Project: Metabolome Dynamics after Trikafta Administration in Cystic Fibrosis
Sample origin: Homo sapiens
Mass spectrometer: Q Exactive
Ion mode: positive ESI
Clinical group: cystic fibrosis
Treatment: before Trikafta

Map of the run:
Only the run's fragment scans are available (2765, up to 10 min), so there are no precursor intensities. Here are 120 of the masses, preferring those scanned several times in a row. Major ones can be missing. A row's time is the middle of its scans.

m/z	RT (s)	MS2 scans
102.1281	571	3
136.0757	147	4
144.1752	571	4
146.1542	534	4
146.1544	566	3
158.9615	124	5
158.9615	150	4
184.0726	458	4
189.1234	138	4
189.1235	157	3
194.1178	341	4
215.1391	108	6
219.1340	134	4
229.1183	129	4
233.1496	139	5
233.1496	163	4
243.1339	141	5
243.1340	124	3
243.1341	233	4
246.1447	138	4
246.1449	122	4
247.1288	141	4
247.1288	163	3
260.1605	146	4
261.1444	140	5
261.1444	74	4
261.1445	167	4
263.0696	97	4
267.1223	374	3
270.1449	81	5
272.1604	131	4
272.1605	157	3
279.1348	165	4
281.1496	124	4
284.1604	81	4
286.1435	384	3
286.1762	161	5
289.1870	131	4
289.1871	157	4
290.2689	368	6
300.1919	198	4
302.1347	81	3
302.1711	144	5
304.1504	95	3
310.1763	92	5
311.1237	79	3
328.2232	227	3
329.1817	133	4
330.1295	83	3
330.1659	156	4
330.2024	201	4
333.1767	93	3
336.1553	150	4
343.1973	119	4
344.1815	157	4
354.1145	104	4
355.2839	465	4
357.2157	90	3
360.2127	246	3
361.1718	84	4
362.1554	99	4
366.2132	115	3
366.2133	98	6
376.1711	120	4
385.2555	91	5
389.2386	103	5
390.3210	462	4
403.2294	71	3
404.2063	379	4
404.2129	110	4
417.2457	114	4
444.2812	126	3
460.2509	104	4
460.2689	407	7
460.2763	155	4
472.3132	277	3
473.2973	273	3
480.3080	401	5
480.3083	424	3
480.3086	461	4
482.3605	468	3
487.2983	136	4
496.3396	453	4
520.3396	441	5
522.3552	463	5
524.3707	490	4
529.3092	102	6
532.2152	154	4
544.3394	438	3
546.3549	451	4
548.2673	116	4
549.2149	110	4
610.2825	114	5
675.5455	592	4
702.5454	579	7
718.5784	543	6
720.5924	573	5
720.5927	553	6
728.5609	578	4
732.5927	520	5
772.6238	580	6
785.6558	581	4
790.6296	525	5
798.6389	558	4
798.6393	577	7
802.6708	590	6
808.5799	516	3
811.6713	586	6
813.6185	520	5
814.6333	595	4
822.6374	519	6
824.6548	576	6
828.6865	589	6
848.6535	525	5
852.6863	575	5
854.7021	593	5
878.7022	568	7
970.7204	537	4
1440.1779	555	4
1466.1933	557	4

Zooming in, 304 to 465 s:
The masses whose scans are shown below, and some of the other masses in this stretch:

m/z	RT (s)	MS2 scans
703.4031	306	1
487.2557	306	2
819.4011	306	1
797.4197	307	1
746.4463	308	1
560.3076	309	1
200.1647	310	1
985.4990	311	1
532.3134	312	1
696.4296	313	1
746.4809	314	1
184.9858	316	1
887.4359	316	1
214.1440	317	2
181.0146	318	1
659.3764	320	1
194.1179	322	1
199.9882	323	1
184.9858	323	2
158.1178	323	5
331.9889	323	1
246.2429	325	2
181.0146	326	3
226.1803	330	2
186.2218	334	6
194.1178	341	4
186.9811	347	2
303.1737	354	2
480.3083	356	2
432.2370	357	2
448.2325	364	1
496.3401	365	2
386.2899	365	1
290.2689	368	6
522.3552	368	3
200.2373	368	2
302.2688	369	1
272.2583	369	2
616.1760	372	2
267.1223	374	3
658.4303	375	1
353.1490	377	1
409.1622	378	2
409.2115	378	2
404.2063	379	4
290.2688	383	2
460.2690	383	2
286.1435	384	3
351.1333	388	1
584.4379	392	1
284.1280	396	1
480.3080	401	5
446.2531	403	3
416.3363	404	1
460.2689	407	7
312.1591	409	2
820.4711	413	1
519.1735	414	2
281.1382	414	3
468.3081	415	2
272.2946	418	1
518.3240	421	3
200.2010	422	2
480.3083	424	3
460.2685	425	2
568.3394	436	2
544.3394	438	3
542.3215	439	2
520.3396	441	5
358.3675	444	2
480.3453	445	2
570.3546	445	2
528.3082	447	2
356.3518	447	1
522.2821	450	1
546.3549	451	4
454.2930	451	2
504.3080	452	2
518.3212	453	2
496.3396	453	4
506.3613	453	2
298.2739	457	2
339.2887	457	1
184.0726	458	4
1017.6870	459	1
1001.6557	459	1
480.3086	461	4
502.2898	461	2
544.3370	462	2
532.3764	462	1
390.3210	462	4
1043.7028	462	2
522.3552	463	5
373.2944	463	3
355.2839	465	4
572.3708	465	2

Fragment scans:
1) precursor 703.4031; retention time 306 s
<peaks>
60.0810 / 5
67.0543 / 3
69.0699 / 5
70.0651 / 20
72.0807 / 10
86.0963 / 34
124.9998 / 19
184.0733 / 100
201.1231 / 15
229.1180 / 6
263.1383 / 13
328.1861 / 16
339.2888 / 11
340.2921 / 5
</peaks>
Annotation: Low-mass fragments fit 86.0963 C5H12N+, 72.0807 C4H10N+, 70.0651 C4H8N+, 60.0810 C3H10N+. Commonly read as 70.0651 (proline immonium), though other structures fit.

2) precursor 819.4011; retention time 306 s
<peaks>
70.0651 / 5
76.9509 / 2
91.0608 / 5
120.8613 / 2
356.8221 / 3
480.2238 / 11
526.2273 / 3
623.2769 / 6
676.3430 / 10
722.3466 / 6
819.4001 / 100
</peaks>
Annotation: Likely formula C39H56N8O10 ([M+Na]+, ion C39H56N8NaO10+). Class: Polypeptides. This ion alone may not settle the call.
Peaks: 819.4001 precursor | 722.3466 C34H49N7NaO9+ (loss of C5H7NO) | 70.0651 C4H8N+

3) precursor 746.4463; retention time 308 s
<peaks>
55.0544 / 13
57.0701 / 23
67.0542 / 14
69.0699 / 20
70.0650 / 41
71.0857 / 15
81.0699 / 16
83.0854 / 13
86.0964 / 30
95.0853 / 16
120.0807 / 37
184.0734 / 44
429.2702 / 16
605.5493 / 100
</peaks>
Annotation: Low-mass fragments fit 120.0807 C8H10N+, 95.0853 C7H11+, 86.0964 C5H12N+, 83.0854 C6H11+, 81.0699 C6H9+, 71.0857 C5H11+, 70.0650 C4H8N+, 69.0699 C5H9+, 67.0542 C5H7+, 57.0701 C4H9+, 55.0544 C4H7+. Commonly read as 120.0807 (phenylalanine immonium), 70.0650 (proline immonium), though other structures fit.

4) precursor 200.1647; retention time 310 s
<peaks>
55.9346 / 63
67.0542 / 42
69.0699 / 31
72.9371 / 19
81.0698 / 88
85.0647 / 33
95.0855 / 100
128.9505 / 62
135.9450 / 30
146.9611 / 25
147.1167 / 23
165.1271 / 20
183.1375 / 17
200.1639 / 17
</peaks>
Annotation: Best ion formula, uncertain: C11H22NO2+.
Peaks: 200.1639 precursor | 183.1375 C11H19O2+ (loss of NH3) | 165.1271 C11H17O+ (loss of H2O + NH3) | 147.1167 C11H15+ (loss of 2 H2O + NH3) | 95.0855 C7H11+ | 85.0647 C5H9O+ | 81.0698 C6H9+ | 69.0699 C5H9+ | 67.0542 C5H7+

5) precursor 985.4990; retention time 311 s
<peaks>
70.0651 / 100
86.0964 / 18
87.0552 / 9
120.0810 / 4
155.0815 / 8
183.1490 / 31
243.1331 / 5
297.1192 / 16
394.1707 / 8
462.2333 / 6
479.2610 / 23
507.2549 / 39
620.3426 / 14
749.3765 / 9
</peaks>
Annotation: Low-mass fragments fit 155.0815 C7H11N2O2+, 87.0552 C3H7N2O+, 86.0964 C5H12N+, 70.0651 C4H8N+. Commonly read as 86.0964 (leucine or isoleucine immonium), 70.0651 (proline immonium), though other structures fit.

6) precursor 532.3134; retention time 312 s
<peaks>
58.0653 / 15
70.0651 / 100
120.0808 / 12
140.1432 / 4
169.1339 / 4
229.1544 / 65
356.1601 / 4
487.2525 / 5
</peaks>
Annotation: Low-mass fragments fit 120.0808 C8H10N+, 70.0651 C4H8N+, 58.0653 C3H8N+. Commonly read as 70.0651 (proline immonium), though other structures fit.

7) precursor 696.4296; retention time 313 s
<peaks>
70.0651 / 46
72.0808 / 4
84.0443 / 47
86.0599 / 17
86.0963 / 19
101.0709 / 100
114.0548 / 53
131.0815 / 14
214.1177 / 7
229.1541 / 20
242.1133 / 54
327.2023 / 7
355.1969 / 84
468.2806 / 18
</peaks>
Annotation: Best ion formula, uncertain: C33H58N7O9+.
Peaks: 468.2806 C22H38N5O6+ | 242.1133 C10H16N3O4+ | 229.1541 C11H21N2O3+ | 214.1177 C9H16N3O3+ | 131.0815 C5H11N2O2+ | 114.0548 C5H8NO2+ | 101.0709 C4H9N2O+ | 86.0963 C5H12N+ | 86.0599 C4H8NO+ | 84.0443 C4H6NO+ | 72.0808 C4H10N+ | 70.0651 C4H8N+

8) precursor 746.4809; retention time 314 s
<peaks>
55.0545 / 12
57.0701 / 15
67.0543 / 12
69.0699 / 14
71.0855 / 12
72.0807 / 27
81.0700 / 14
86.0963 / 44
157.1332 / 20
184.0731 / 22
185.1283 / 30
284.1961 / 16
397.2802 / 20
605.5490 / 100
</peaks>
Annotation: Likely formula C38H63N7O8 ([M+H]+, ion C38H64N7O8+). Class: Polypeptides.
Peaks: 284.1961 C14H26N3O3+ | 185.1283 C9H17N2O2+ | 157.1332 C8H17N2O+ | 86.0963 C5H12N+ | 81.0700 C6H9+ | 72.0807 C4H10N+ | 71.0855 C5H11+ | 69.0699 C5H9+ | 67.0543 C5H7+ | 57.0701 C4H9+ | 55.0545 C4H7+

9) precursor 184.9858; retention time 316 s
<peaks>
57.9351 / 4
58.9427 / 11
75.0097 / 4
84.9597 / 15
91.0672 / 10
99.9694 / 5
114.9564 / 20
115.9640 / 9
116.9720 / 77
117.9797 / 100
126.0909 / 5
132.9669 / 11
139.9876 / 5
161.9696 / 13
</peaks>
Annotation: Likely inorganic or metal-containing ion.

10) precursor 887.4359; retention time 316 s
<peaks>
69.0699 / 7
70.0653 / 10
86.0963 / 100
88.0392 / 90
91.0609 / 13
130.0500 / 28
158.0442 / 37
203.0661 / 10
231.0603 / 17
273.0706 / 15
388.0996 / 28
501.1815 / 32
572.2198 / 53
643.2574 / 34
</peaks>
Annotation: Likely formula C38H62N8O16 ([M+H]+, ion C38H63N8O16+). Class: Carboxylic acids and derivatives.
Peaks: 231.0603 C8H11N2O6+ | 203.0661 C7H11N2O5+ | 158.0442 C6H8NO4+ | 130.0500 C5H8NO3+ | 88.0392 C3H6NO2+ | 86.0963 C5H12N+ | 70.0653 C4H8N+ | 69.0699 C5H9+

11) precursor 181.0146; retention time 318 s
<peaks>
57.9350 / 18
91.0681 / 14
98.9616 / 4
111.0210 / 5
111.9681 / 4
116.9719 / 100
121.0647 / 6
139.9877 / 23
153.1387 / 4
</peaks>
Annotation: Likely inorganic or metal-containing ion.

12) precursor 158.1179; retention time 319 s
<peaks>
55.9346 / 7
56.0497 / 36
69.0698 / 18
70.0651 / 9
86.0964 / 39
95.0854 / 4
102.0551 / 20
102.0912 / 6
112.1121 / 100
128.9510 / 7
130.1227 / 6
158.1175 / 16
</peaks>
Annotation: Likely formula C8H15NO2 ([M+H]+, ion C8H16NO2+).
Peaks: 158.1175 precursor | 130.1227 C7H16NO+ (loss of CO) | 112.1121 C7H14N+ (loss of CH2O2) | 102.0912 C5H12NO+ (loss of C3H4O) | 102.0551 C4H8NO2+ (loss of C4H8) | 95.0854 C7H11+ (loss of CH5NO2) | 86.0964 C5H12N+ (loss of C3H4O2) | 70.0651 C4H8N+ (loss of C4H8O2) | 69.0698 C5H9+ (loss of C3H7NO2) | 56.0497 C3H6N+
Possible structures for C8H15NO2 [M+H]+ (probability): 2-(ethenylamino)-4-methylpentanoic acid, C=CNC(CC(C)C)C(=O)O 0.13 | 2-methyl-4-(2-methylpropyl)-1,3-oxazolidin-5-one, CC(C)CC1NC(C)OC1=O 0.04 | other 0.83

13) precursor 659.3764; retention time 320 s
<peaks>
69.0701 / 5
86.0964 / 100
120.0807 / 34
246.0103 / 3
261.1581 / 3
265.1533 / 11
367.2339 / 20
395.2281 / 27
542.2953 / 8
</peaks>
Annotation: Low-mass fragments fit 120.0807 C8H10N+, 86.0964 C5H12N+. Commonly read as 120.0807 (phenylalanine immonium), 86.0964 (leucine or isoleucine immonium), though other structures fit.

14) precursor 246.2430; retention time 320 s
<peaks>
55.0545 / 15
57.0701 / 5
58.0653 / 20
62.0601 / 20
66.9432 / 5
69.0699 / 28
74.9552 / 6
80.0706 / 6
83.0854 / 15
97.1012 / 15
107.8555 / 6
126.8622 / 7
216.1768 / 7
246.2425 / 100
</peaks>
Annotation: Likely formula C14H31NO2 ([M+H]+, ion C14H32NO2+).
Peaks: 246.2425 precursor | 97.1012 C7H13+ | 83.0854 C6H11+ | 69.0699 C5H9+ | 62.0601 C2H8NO+ | 58.0653 C3H8N+ | 57.0701 C4H9+ | 55.0545 C4H7+
Possible structures for C14H31NO2 [M+H]+ (probability): 12-hydroxy-N,N-dimethyldodecan-1-amine oxide, C[N+](C)([O-])CCCCCCCCCCCCO 0.17 | other 0.83

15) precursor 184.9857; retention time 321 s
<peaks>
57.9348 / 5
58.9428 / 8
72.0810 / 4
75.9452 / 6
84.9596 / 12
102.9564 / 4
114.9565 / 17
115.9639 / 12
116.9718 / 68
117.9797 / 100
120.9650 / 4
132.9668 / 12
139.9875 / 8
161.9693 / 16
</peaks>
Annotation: Likely inorganic or metal-containing ion.

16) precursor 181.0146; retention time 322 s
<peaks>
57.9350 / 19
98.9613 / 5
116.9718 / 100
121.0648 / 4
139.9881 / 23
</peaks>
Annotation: Likely inorganic or metal-containing ion.

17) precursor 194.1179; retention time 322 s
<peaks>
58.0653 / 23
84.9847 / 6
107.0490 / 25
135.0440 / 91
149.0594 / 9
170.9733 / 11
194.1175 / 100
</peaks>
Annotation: Tentatively (4-carboxyphenyl)methyl-trimethylazanium, C[N+](C)(C)Cc1ccc(C(=O)O)cc1 (C11H16NO2, [M]+).
Peaks: 194.1175 precursor | 149.0594 C9H9O2+ (loss of C2H7N) | 135.0440 C8H7O2+ (loss of C3H9N) | 107.0490 C7H7O+ (loss of C4H9NO) | 58.0653 C3H8N+
Possible structures for C11H16NO2 [M]+ (probability): (4-carboxyphenyl)methyl-trimethylazanium, C[N+](C)(C)Cc1ccc(C(=O)O)cc1 0.56 | (3-carboxyphenyl)methyl-trimethylazanium, C[N+](C)(C)Cc1cccc(C(=O)O)c1 0.06 | other 0.38

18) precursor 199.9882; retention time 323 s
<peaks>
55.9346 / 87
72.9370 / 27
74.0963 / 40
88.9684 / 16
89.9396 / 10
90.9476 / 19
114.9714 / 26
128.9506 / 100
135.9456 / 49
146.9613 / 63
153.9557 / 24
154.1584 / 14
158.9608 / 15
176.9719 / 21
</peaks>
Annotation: Likely inorganic or metal-containing ion.

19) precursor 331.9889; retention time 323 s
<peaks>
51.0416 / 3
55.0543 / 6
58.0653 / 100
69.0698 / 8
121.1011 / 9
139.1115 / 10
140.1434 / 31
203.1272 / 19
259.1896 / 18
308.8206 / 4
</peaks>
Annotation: Low-mass fragments fit 121.1011 C9H13+, 69.0698 C5H9+, 58.0653 C3H8N+, 55.0543 C4H7+.

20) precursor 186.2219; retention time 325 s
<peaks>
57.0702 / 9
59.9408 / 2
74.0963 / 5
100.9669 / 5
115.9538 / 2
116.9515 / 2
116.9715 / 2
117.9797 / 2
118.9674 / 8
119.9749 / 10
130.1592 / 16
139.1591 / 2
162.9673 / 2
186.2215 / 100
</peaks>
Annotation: The ion is C12H28N+.

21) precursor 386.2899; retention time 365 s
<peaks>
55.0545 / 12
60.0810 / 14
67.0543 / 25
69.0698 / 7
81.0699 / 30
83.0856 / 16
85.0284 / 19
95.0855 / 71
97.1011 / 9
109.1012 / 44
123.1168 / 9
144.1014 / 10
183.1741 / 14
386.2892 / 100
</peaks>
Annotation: The ion is C21H40NO5+. Class: Fatty Acyls.
Peaks: 386.2892 precursor | 183.1741 C12H23O+ | 144.1014 C7H14NO2+ | 123.1168 C9H15+ | 109.1012 C8H13+ | 97.1011 C7H13+ | 95.0855 C7H11+ | 85.0284 C4H5O2+ | 83.0856 C6H11+ | 81.0699 C6H9+ | 69.0698 C5H9+ | 67.0543 C5H7+ | 60.0810 C3H10N+ | 55.0545 C4H7+

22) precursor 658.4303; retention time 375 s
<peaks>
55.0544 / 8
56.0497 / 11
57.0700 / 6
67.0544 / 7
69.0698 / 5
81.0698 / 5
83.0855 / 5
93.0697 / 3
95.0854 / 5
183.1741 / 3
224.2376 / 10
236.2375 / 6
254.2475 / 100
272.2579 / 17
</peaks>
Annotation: Candidate ion formulas, none certain: C38H60NO8+ 0.70. The first would be C38H59NO8 as [M+H]+. Under C38H60NO8+: fragments: 272.2579 C16H34NO2+, 254.2475 C16H32NO+, 236.2375 C16H30N+, 224.2376 C15H30N+, 95.0854 C7H11+, 83.0855 C6H11+, 81.0698 C6H9+, 69.0698 C5H9+, 67.0544 C5H7+, 57.0700 C4H9+, 56.0497 C3H6N+, 55.0544 C4H7+.

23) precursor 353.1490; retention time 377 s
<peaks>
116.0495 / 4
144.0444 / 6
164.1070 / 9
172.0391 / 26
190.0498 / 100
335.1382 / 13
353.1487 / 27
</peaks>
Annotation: Best ion formula, uncertain: C20H21N2O4+. Class: Benzene and substituted derivatives.
Peaks: 353.1487 precursor | 335.1382 C20H19N2O3+ (loss of H2O) | 190.0498 C10H8NO3+ | 172.0391 C10H6NO2+ | 164.1070 C10H14NO+ | 144.0444 C9H6NO+

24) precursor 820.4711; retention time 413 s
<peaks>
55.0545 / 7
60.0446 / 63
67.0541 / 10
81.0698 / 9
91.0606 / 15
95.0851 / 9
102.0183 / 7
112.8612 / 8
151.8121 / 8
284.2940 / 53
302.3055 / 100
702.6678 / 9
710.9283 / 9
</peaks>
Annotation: Low-mass fragments fit 102.0183 C3H4NO3+, 95.0851 C7H11+, 81.0698 C6H9+, 67.0541 C5H7+, 60.0446 C2H6NO+, 55.0545 C4H7+.

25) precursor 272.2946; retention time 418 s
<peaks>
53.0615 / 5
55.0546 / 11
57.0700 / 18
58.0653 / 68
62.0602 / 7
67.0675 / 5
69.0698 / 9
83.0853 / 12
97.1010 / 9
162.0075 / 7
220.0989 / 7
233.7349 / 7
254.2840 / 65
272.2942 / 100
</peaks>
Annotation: Best ion formula, uncertain: C17H38NO+. The call may need more than this one scan.
Peaks: 272.2942 precursor | 254.2840 C17H36N+ (loss of H2O) | 97.1010 C7H13+ | 83.0853 C6H11+ | 69.0698 C5H9+ | 57.0700 C4H9+ | 55.0546 C4H7+

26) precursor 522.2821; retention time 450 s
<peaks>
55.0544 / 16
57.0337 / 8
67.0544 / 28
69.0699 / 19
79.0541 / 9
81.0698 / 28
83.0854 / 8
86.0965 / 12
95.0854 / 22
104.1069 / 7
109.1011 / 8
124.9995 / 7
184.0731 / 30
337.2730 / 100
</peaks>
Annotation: A weak lead: LPS 18:2, C24H44NO9P, [M+H]+.
Peaks: 337.2730 C21H37O3+ | 184.0731 C5H15NO4P+ | 124.9995 C2H6O4P+ | 109.1011 C8H13+ | 104.1069 C5H14NO+ | 95.0854 C7H11+ | 86.0965 C5H12N+ | 83.0854 C6H11+ | 81.0698 C6H9+ | 79.0541 C6H7+ | 69.0699 C5H9+ | 67.0544 C5H7+ | 57.0337 C3H5O+ | 55.0544 C4H7+

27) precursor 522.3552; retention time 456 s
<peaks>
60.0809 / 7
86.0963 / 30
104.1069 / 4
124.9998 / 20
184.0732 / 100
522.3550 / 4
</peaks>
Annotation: LPC 18:1, C26H52NO7P, [M+H]+; lysophosphatidylcholine by its class-specific fragments.
Peaks: 522.3550 precursor | 184.0732 C5H15NO4P+ | 124.9998 C2H6O4P+ | 86.0963 C5H12N+ | 60.0809 C3H10N+

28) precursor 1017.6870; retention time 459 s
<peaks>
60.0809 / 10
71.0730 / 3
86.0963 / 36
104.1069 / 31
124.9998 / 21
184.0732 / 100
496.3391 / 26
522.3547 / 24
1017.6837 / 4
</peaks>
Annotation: Low-mass fragments fit 104.1069 C5H14NO+, 86.0963 C5H12N+, 60.0809 C3H10N+. Commonly read as 104.1069 (choline), though other structures fit.

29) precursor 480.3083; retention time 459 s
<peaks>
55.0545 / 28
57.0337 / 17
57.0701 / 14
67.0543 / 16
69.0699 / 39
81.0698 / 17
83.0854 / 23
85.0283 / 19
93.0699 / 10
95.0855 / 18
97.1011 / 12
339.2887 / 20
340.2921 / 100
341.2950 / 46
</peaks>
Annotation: The ion is C23H47NO7P+. Class: Glycerophospholipids.
Peaks: 339.2887 C21H39O3+ | 97.1011 C7H13+ | 95.0855 C7H11+ | 93.0699 C7H9+ | 85.0283 C4H5O2+ | 83.0854 C6H11+ | 81.0698 C6H9+ | 69.0699 C5H9+ | 67.0543 C5H7+ | 57.0701 C4H9+ | 57.0337 C3H5O+ | 55.0545 C4H7+

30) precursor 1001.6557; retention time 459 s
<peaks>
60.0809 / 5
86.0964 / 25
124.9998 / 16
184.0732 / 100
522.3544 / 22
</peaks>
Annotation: Low-mass fragments fit 86.0964 C5H12N+, 60.0809 C3H10N+.

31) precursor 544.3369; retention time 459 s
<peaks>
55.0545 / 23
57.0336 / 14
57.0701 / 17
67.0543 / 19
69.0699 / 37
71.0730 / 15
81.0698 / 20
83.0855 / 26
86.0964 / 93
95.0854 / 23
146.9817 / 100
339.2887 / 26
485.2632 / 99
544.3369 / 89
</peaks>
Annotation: Appears at about the same time as scan 27, and together they fit one molecule, C26H52NO7P, as [M+H]+ there and [M+Na]+ here. Probably LPC 18:1, C26H52NO7P, as [M+Na]+.
Peaks: 544.3369 precursor | 485.2632 C23H43NaO7P+ (loss of C3H9N) | 339.2887 C21H39O3+ | 146.9817 C2H5NaO4P+ | 95.0854 C7H11+ | 86.0964 C5H12N+ | 83.0855 C6H11+ | 81.0698 C6H9+ | 69.0699 C5H9+ | 67.0543 C5H7+ | 57.0701 C4H9+ | 57.0336 C3H5O+ | 55.0545 C4H7+

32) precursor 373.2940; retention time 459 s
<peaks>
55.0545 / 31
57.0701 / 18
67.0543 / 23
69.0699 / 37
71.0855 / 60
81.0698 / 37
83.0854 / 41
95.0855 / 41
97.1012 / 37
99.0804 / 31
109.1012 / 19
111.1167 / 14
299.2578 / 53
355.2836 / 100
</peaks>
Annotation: Probably MG 18:1;O, C21H40O5, as [M+H]+.
Peaks: 355.2836 C21H39O4+ (loss of H2O) | 299.2578 C18H35O3+ (loss of C3H6O2) | 111.1167 C8H15+ | 109.1012 C8H13+ | 99.0804 C6H11O+ | 97.1012 C7H13+ | 95.0855 C7H11+ | 83.0854 C6H11+ | 81.0698 C6H9+ | 71.0855 C5H11+ | 69.0699 C5H9+ | 67.0543 C5H7+ | 57.0701 C4H9+ | 55.0545 C4H7+

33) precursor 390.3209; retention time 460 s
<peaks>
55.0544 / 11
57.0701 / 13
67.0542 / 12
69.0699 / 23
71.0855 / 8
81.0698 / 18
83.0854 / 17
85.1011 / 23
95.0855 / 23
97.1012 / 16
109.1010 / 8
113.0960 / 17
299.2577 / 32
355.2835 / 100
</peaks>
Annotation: Appears at about the same time as scan 32, and together they fit one molecule, C21H40O5, as [M+H]+ there and [M+NH4]+ here. A weak lead: MG 18:1;O, C21H40O5, [M+NH4]+.
Peaks: 355.2835 C21H39O4+ (loss of H2O + NH3) | 299.2577 C18H35O3+ (loss of C3H9NO2) | 113.0960 C7H13O+ | 109.1010 C8H13+ | 97.1012 C7H13+ | 95.0855 C7H11+ | 85.1011 C6H13+ | 83.0854 C6H11+ | 81.0698 C6H9+ | 71.0855 C5H11+ | 69.0699 C5H9+ | 67.0542 C5H7+ | 57.0701 C4H9+ | 55.0544 C4H7+

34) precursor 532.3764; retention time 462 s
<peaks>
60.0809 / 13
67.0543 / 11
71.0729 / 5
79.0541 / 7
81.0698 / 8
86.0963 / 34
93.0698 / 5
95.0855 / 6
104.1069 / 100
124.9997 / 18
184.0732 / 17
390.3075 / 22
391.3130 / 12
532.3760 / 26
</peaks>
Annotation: A weak lead: LPC O-20:3, C28H54NO6P, [M+H]+.
Peaks: 532.3760 precursor | 184.0732 C5H15NO4P+ | 124.9997 C2H6O4P+ | 104.1069 C5H14NO+ | 95.0855 C7H11+ | 93.0698 C7H9+ | 86.0963 C5H12N+ | 81.0698 C6H9+ | 79.0541 C6H7+ | 67.0543 C5H7+ | 60.0809 C3H10N+

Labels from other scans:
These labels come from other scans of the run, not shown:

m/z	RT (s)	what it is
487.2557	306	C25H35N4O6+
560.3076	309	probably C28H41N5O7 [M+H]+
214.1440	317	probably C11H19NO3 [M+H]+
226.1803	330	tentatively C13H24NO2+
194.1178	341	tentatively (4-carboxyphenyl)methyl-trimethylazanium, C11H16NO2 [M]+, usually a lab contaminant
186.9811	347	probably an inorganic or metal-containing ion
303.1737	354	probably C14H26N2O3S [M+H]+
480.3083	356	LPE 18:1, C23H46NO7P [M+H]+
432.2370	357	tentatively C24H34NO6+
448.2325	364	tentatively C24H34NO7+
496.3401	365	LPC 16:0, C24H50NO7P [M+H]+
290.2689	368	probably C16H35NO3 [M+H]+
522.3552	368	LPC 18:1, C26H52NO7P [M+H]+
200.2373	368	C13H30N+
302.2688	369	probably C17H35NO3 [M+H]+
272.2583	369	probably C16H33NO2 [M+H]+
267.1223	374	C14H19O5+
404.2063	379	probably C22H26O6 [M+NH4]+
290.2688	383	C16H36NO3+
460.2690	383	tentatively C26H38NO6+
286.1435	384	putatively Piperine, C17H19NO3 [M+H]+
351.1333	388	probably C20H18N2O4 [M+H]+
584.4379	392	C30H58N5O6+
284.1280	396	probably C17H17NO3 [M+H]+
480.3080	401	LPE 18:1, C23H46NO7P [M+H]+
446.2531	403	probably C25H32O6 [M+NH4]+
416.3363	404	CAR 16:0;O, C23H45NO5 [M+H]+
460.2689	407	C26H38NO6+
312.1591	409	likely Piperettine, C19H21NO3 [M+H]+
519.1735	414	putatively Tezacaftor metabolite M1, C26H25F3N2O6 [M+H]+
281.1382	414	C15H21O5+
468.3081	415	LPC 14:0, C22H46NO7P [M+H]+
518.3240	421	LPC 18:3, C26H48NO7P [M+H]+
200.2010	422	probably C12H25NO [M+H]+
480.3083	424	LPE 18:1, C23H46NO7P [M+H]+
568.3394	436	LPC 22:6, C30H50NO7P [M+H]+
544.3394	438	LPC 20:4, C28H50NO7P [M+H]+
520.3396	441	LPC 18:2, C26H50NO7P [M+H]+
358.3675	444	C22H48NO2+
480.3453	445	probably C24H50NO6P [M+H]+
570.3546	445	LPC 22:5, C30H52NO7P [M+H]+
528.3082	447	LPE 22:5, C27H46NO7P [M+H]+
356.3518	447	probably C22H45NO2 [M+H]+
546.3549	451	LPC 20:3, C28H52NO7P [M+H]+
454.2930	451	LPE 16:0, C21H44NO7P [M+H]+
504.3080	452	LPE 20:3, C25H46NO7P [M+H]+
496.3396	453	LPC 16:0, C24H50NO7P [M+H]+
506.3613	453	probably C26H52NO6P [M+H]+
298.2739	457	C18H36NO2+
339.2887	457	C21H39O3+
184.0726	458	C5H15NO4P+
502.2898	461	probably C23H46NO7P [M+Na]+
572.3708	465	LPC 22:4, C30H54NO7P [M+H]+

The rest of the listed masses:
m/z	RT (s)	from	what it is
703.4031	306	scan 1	unlabelled
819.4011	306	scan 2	probably C39H56N8O10 [M+Na]+
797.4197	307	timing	probably [M+H]+ of the molecule that gives 819.4011 (C39H56N8O10)
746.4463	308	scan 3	unlabelled
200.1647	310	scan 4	tentatively C11H22NO2+
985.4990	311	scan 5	unlabelled
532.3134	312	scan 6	unlabelled
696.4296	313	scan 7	tentatively C33H58N7O9+
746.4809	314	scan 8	probably C38H63N7O8 [M+H]+
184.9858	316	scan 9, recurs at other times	probably an inorganic or metal-containing ion (perhaps background, or a peak's tail)
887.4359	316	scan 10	probably C38H62N8O16 [M+H]+
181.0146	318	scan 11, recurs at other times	probably an inorganic or metal-containing ion (perhaps background, or a peak's tail)
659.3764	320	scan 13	unlabelled
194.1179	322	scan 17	tentatively (4-carboxyphenyl)methyl-trimethylazanium, C11H16NO2 [M]+, usually a lab contaminant
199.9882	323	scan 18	probably an inorganic or metal-containing ion
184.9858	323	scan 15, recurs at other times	probably an inorganic or metal-containing ion (perhaps background, or a peak's tail)
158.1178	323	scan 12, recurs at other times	probably C8H15NO2 [M+H]+ (perhaps background, or a peak's tail)
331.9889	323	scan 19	unlabelled
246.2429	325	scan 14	probably C14H31NO2 [M+H]+
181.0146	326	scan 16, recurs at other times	probably an inorganic or metal-containing ion (perhaps background, or a peak's tail)
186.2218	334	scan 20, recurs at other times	probably C12H28N+ (perhaps background, or a peak's tail)
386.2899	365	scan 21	C21H40NO5+
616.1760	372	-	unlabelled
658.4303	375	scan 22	unlabelled
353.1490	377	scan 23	tentatively C20H21N2O4+
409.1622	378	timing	probably [M+Na]+ of the molecule that gives 404.2063 (C22H26O6)
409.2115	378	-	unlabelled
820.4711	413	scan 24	unlabelled
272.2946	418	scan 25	tentatively C17H38NO+
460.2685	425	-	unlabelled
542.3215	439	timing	probably [M+Na]+ of the molecule that gives 520.3396 (LPC 18:2)
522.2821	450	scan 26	tentatively LPS 18:2, C24H44NO9P [M+H]+
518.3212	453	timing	probably [M+Na]+ of the molecule that gives 496.3396 (LPC 16:0)
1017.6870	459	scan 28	unlabelled
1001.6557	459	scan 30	unlabelled
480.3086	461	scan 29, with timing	probably [M+H]+ of the molecule that gives 502.2898 (C23H46NO7P)
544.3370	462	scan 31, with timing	probably [M+Na]+ of the molecule that gives 522.3552 (LPC 18:1)
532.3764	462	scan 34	tentatively LPC O-20:3, C28H54NO6P [M+H]+
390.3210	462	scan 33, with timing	probably [M+NH4]+ of the molecule that gives 373.2944 (likely MG 18:1;O)
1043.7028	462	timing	probably [2M+H]+ of the molecule that gives 522.3552 (LPC 18:1)
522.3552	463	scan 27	LPC 18:1, C26H52NO7P [M+H]+
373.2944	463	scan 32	likely MG 18:1;O, C21H40O5 [M+H]+
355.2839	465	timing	probably [M+H-H2O]+ of the molecule that gives 373.2944 (likely MG 18:1;O)

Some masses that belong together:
- At 306 s, 2 masses probably come from one molecule, C39H56N8O10: 819.4011 [M+Na]+ and 797.4197 [M+H]+.
- At 379 s, 2 masses probably come from one molecule, C22H26O6: 404.2063 [M+NH4]+ and 409.1622 [M+Na]+.
- At 441 s, 2 masses probably come from one molecule, LPC 18:2 (C26H50NO7P): 520.3396 [M+H]+ and 542.3215 [M+Na]+.
- At 453 s, 2 masses probably come from one molecule, LPC 16:0 (C24H50NO7P): 496.3396 [M+H]+ and 518.3212 [M+Na]+.
- At 461 s, 2 masses probably come from one molecule, C23H46NO7P: 502.2898 [M+Na]+ and 480.3086 [M+H]+.
- At 463 s, 3 masses probably come from one molecule, LPC 18:1 (C26H52NO7P): 522.3552 [M+H]+, 544.3370 [M+Na]+ and 1043.7028 [2M+H]+.
- At 463 s, 3 masses probably come from one molecule, likely MG 18:1;O (C21H40O5): 373.2944 [M+H]+, 390.3210 [M+NH4]+ and 355.2839 [M+H-H2O]+.